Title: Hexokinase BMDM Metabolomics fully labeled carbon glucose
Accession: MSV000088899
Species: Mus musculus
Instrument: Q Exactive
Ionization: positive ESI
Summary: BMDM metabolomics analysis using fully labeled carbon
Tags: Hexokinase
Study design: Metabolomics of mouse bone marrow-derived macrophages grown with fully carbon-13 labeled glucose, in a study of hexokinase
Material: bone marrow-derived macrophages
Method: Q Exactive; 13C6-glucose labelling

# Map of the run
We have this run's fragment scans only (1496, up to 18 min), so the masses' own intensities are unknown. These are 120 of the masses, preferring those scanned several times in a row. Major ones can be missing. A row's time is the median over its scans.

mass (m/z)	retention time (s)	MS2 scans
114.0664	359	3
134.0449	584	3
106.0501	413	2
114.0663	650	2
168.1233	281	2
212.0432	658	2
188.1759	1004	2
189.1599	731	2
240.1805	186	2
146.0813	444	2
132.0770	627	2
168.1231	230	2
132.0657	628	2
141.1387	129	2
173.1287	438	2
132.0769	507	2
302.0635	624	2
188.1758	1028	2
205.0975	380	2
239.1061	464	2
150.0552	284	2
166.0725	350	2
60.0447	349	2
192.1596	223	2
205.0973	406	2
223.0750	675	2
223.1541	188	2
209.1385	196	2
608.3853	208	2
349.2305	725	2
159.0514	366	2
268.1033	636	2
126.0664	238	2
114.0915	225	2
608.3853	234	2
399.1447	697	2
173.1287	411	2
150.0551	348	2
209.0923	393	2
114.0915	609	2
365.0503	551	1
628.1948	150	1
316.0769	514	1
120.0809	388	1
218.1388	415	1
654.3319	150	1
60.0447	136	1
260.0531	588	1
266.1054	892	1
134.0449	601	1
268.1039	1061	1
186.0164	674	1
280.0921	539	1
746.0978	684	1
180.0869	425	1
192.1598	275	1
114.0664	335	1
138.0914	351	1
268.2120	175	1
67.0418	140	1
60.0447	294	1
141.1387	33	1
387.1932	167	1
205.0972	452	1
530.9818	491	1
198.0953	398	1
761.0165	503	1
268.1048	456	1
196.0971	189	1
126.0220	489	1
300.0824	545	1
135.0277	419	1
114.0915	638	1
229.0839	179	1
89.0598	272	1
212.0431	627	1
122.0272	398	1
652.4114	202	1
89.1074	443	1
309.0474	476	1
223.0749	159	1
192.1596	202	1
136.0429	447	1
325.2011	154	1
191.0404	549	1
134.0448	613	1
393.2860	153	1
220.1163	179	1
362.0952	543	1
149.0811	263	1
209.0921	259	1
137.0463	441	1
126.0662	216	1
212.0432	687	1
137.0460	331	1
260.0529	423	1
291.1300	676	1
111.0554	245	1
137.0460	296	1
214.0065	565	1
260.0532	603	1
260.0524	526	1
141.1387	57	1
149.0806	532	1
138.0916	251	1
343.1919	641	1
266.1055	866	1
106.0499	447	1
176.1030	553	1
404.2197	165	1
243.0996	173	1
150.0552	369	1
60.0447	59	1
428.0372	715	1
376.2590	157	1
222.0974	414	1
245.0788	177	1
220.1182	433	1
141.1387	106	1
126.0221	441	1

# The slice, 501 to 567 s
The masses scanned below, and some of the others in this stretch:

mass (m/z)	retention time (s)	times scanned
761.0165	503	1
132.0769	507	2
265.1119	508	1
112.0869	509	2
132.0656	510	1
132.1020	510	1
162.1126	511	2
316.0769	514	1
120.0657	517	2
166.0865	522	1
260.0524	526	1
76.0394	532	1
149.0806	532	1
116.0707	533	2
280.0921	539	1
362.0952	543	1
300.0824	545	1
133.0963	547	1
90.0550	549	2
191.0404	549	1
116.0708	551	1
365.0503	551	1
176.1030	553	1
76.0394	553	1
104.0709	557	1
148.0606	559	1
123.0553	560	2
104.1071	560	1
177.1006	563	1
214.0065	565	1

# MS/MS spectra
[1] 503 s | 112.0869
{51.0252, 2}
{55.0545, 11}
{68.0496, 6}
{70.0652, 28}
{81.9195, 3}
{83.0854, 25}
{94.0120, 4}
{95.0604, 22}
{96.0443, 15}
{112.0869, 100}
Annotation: Likely formula C5H9N3 ([M+H]+, ion C5H10N3+). Confidence 0.97.
Structure candidates for C5H9N3 [M+H]+, most likely first:
  2,5-dihydropyrrole-1-carboximidamide, N=C(N)N1CC=CC1: 0.23
  5-imino-3,4-dihydro-2H-pyridin-6-amine, N=C1CCCN=C1N: 0.13
  6-methyl-4,5-dihydropyrimidin-2-amine, CC1=NC(N)=NCC1: 0.07
  other: 0.57
Peak assignments:
  112.0869: C5H10N3+ precursor
  95.0604: C5H7N2+ (NH3 lost)
  70.0652: C4H8N+ (CH2N2 lost)
  68.0496: C4H6N+ (CH4N2 lost)
  55.0545: C4H7+ (CH3N3 lost)

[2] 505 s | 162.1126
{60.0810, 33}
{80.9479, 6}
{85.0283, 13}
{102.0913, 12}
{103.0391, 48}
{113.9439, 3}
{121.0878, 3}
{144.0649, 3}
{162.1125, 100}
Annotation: Ion formula C7H16NO3+; adduct and structure open. Confidence 1.00.
Peak assignments:
  162.1125: C7H16NO3+ precursor
  103.0391: C4H7O3+ (C3H9N lost)
  102.0913: C5H12NO+ (C2H4O2 lost)
  85.0283: C4H5O2+
  60.0810: C3H10N+

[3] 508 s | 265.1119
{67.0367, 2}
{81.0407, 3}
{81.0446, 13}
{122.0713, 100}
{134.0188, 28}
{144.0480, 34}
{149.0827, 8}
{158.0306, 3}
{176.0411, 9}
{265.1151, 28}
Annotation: Ion formula C12H17N4OS+; adduct and structure open. Confidence 1.00. Class: Diazines.
Peak assignments:
  149.0827: C7H9N4+
  144.0480: C6H10NOS+
  134.0188: C8H6S+•
  122.0713: C6H8N3+
  81.0446: C4H5N2+

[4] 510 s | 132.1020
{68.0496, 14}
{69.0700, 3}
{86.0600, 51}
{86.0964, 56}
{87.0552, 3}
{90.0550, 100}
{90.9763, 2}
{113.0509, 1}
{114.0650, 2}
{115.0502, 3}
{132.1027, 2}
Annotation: Likely formula C6H13NO2 ([M+H]+, ion C6H14NO2+). Confidence 0.99. Class: Carboxylic acids and derivatives.
Structure candidates for C6H13NO2 [M+H]+, most likely first:
  2-(propan-2-ylamino)propanoic acid, CC(C)NC(C)C(=O)O: 0.06
  Leucine, CC(C)CC(N)C(=O)O: 0.05
  Isoleucine, CCC(C)C(N)C(=O)O: 0.04
  other: 0.85
Peak assignments:
  132.1027: C6H14NO2+ precursor
  90.0550: C3H8NO2+ (C3H6 lost)
  86.0964: C5H12N+ (CH2O2 lost)
  86.0600: C4H8NO+ (C2H6O lost)
  68.0496: C4H6N+

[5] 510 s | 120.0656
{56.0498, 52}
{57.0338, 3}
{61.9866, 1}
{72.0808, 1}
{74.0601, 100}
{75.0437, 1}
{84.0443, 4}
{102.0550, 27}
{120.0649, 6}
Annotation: Likely formula C4H9NO3 ([M+H]+, ion C4H10NO3+). Confidence 1.00.
Peak assignments:
  120.0649: C4H10NO3+ precursor
  102.0550: C4H8NO2+ (H2O lost)
  74.0601: C3H8NO+ (CH2O2 lost)
  56.0498: C3H6N+ (CH2O2 + H2O lost)

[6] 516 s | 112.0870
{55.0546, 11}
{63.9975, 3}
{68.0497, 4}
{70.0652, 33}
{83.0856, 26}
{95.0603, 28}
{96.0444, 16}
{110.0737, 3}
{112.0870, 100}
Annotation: Likely formula C5H9N3 ([M+H]+, ion C5H10N3+). Confidence 0.97.
Structure candidates for C5H9N3 [M+H]+, most likely first:
  2,5-dihydropyrrole-1-carboximidamide, N=C(N)N1CC=CC1: 0.23
  5-imino-3,4-dihydro-2H-pyridin-6-amine, N=C1CCCN=C1N: 0.13
  6-methyl-4,5-dihydropyrimidin-2-amine, CC1=NC(N)=NCC1: 0.07
  other: 0.57
Peak assignments:
  112.0870: C5H10N3+ precursor
  95.0603: C5H7N2+ (NH3 lost)
  70.0652: C4H8N+ (CH2N2 lost)
  68.0497: C4H6N+ (CH4N2 lost)
  55.0546: C4H7+ (CH3N3 lost)

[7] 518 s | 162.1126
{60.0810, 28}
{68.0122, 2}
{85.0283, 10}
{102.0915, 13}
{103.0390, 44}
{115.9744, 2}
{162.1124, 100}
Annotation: Ion formula C7H16NO3+; adduct and structure open. Confidence 1.00.
Peak assignments:
  162.1124: C7H16NO3+ precursor
  103.0390: C4H7O3+ (C3H9N lost)
  102.0915: C5H12NO+ (C2H4O2 lost)
  85.0283: C4H5O2+
  68.0122: C3H2NO+
  60.0810: C3H10N+

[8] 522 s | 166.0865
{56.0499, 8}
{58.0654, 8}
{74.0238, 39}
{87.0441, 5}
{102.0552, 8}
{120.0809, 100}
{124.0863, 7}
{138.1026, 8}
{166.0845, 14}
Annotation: [M+H]+ of C9H11NO2, probably Phenylalanine, NC(Cc1ccccc1)C(=O)O. Confidence 0.87. Class: Carboxylic acids and derivatives.
Structure candidates for C9H11NO2 [M+H]+, most likely first:
  Phenylalanine, NC(Cc1ccccc1)C(=O)O: 0.87
  other: 0.13
Peak assignments:
  166.0845: C9H12NO2+ precursor
  120.0809: C8H10N+ phenylalanine immonium
  102.0552: C4H8NO2+ (C5H4 lost)
  87.0441: C4H7O2+ (C5H5N lost)
  74.0238: C2H4NO2+ (C7H8 lost)
  58.0654: C3H8N+
  56.0499: C3H6N+

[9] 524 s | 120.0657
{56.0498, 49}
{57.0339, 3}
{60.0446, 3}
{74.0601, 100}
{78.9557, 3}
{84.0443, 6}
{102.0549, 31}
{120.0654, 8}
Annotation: Likely formula C4H9NO3 ([M+H]+, ion C4H10NO3+). Confidence 1.00. Class: Carboxylic acids and derivatives.
Peak assignments:
  120.0654: C4H10NO3+ precursor
  102.0549: C4H8NO2+ (H2O lost)
  84.0443: C4H6NO+ (2 H2O lost)
  74.0601: C3H8NO+ (CH2O2 lost)
  56.0498: C3H6N+ (CH2O2 + H2O lost)

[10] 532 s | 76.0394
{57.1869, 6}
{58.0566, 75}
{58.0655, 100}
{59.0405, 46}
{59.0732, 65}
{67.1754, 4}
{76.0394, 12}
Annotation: Ion formula C2H6NO2+; adduct and structure open. Much of the strong signal is not assigned to this ion.

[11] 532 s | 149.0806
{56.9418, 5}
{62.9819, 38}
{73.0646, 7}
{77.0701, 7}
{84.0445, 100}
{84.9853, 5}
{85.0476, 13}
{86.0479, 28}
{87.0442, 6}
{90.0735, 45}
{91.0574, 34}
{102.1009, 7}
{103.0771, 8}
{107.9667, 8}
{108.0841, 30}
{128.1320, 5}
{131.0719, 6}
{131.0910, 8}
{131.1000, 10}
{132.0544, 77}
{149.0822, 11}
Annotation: Losses from the precursor: NH3 to 132.0544. Small ions: 87.0442 C4H7O2+, 84.0445 C4H6NO+, 73.0646 C4H9O+. Formula: undetermined. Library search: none.

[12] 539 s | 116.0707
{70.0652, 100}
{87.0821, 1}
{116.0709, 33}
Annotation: Likely formula C5H9NO2 ([M+H]+, ion C5H10NO2+). Confidence 0.96.
Structure candidates for C5H9NO2 [M+H]+, most likely first:
  Proline, O=C(O)C1CCCN1: 0.41
  Allylglycine, C=CCC(N)C(=O)O: 0.03
  other: 0.56
Peak assignments:
  116.0709: C5H10NO2+ precursor
  70.0652: C4H8N+ (CH2O2 lost)

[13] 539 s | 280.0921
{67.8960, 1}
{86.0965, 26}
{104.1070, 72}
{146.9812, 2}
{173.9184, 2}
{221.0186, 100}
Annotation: [M+Na]+ of C8H20NO6P: Glycero-3-phosphocholine, C[N+](C)(C)CCOP(=O)([O-])OCC(O)CO. Confidence 0.98. Class: Glycerophospholipids.
Structure candidates for C8H20NO6P [M+Na]+, most likely first:
  Glycero-3-phosphocholine, C[N+](C)(C)CCOP(=O)([O-])OCC(O)CO: 0.98
  other: 0.02
Peak assignments:
  221.0186: C5H11NaO6P+ (*CCOP(=O)([O-])OCC(O)CO)
  104.1070: C5H14NO+ choline
  86.0965: C5H12N+

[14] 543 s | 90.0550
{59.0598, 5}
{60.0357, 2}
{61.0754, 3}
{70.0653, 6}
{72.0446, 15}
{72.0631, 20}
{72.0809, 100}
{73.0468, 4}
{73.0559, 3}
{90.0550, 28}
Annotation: Likely formula C3H7NO2 ([M+H]+, ion C3H8NO2+).

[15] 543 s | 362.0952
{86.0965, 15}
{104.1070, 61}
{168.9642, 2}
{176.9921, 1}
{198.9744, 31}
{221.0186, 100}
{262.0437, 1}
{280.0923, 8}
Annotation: Small ions: 104.1070 C5H14NO+, 86.0965 C5H12N+. Formula: undetermined. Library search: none.

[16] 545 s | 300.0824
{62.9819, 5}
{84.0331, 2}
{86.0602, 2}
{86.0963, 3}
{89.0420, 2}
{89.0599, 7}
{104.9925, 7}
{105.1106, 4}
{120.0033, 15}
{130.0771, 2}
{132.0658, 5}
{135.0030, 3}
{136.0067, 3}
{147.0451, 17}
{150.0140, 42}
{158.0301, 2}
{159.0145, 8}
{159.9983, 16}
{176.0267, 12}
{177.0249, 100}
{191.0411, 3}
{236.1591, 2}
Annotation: Small ions: 132.0658 C5H10NO3+, 89.0599 C4H9O2+. Formula: undetermined. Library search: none.

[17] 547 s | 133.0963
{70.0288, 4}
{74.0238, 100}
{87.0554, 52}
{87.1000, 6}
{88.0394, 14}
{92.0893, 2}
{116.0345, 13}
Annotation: Losses from the precursor: C2H7N to 88.0394, C2H6O to 87.0554, C3H9N to 74.0238. Small ions: 88.0394 C3H6NO2+, 87.0554 C3H7N2O+, 74.0238 C2H4NO2+. Formula: undetermined. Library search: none.

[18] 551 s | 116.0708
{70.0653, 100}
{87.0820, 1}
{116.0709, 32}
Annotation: Likely formula C5H9NO2 ([M+H]+, ion C5H10NO2+). Confidence 0.96.
Structure candidates for C5H9NO2 [M+H]+, most likely first:
  Proline, O=C(O)C1CCCN1: 0.41
  Allylglycine, C=CCC(N)C(=O)O: 0.03
  other: 0.56
Peak assignments:
  116.0709: C5H10NO2+ precursor
  70.0653: C4H8N+ (CH2O2 lost)

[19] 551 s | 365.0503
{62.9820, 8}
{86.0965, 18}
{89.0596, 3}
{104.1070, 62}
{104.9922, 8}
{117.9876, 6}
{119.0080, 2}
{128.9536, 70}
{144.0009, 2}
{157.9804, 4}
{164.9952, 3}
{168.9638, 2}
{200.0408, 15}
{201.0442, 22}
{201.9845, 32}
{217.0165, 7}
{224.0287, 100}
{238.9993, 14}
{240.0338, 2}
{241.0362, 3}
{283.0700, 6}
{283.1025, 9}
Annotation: Small ions: 104.1070 C5H14NO+, 86.0965 C5H12N+. Formula: undetermined. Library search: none.

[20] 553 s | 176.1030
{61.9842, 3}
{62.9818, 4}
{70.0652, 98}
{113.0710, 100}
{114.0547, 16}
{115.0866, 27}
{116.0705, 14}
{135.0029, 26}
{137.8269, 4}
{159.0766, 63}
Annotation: [M+H]+ of Citrulline (C6H13N3O3); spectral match. NC(=O)NCCCC(N)C(=O)O.
Peak assignments:
  159.0766: C6H11N2O3+ (NH3 lost)
  116.0705: C5H10NO2+ (*CCCC(N)C(=O)O)
  115.0866: C5H11N2O+ (CH3NO2 lost)
  114.0547: C5H8NO2+ (CH6N2O lost)
  113.0710: C5H9N2O+ (CH5NO2 lost)
  70.0652: C4H8N+

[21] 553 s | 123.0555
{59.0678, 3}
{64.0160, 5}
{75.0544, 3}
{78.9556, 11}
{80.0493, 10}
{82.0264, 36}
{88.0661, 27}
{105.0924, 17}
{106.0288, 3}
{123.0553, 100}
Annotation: Ion formula C6H7N2O+; adduct and structure open.

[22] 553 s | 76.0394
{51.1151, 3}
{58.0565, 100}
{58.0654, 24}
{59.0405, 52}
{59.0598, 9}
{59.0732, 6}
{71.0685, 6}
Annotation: Ion formula C2H6NO2+; adduct and structure open. Much of the strong signal is not assigned to this ion.

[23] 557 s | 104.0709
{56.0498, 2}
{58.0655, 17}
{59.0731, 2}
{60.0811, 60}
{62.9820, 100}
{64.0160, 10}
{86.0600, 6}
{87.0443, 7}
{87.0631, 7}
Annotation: Likely formula C4H9NO2 ([M+H]+, ion C4H10NO2+).

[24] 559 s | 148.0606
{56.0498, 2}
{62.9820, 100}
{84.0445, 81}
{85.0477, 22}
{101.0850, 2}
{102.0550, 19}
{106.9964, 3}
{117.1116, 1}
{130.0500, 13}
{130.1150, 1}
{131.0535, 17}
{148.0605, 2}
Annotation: [M+H]+ of C5H9NO4, probably glutamic acid, NC(CCC(=O)O)C(=O)O. Much of the strong signal is not assigned to this ion.

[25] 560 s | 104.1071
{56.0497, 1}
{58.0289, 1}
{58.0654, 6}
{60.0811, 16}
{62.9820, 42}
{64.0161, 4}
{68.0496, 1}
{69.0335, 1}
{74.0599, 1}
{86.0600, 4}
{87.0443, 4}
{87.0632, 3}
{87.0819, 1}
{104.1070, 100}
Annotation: Ion formula C5H14NO+; adduct and structure open.

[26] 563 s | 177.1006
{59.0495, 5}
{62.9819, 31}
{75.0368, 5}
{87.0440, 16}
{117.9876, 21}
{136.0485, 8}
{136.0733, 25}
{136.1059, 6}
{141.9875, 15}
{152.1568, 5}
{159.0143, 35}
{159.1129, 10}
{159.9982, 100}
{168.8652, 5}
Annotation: Formula: undetermined. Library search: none.

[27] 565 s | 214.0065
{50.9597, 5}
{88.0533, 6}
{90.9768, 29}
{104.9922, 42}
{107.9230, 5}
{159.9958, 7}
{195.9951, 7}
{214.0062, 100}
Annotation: Probably not a sample metabolite as such: salt cluster ion, C5H7NO4Na3+. Confidence 0.97.

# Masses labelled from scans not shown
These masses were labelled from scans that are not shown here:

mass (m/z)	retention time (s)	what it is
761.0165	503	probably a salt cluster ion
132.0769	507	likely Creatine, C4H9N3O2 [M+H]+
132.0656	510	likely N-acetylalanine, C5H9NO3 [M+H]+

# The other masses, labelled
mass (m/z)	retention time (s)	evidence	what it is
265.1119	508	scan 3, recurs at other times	C12H17N4OS+ (perhaps background, or a peak's tail)
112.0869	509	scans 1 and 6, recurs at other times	probably C5H9N3 [M+H]+ (perhaps background, or a peak's tail)
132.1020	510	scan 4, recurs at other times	probably C6H13NO2 [M+H]+ (perhaps background, or a peak's tail)
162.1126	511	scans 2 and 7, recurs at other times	C7H16NO3+ (perhaps background, or a peak's tail)
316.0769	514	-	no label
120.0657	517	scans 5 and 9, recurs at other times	probably C4H9NO3 [M+H]+ (perhaps background, or a peak's tail)
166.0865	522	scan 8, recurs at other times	likely Phenylalanine, C9H11NO2 [M+H]+ (perhaps background, or a peak's tail)
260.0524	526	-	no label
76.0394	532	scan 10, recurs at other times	probably C2H6NO2+ (the spectrum may be mixed) (perhaps background, or a peak's tail)
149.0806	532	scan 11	no label
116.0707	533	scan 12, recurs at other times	probably C5H9NO2 [M+H]+ (perhaps background, or a peak's tail)
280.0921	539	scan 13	Glycero-3-phosphocholine, C8H20NO6P [M+Na]+
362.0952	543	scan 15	no label
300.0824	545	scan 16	no label
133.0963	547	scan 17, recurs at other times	no label (perhaps background, or a peak's tail)
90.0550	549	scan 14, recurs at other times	probably C3H7NO2 [M+H]+ (perhaps background, or a peak's tail)
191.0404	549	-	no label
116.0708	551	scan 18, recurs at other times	probably C5H9NO2 [M+H]+ (perhaps background, or a peak's tail)
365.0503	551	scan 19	no label
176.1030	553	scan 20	putatively Citrulline, C6H13N3O3 [M+H]+
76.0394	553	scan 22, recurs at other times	probably C2H6NO2+ (the spectrum may be mixed) (perhaps background, or a peak's tail)
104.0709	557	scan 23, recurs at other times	probably C4H9NO2 [M+H]+ (perhaps background, or a peak's tail)
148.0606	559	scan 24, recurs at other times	likely glutamic acid, C5H9NO4 [M+H]+ (the spectrum may be mixed) (perhaps background, or a peak's tail)
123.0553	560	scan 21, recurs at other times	probably C6H7N2O+ (perhaps background, or a peak's tail)
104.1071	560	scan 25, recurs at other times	probably C5H14NO+ (perhaps background, or a peak's tail)
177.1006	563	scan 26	no label
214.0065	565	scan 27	probably a salt cluster ion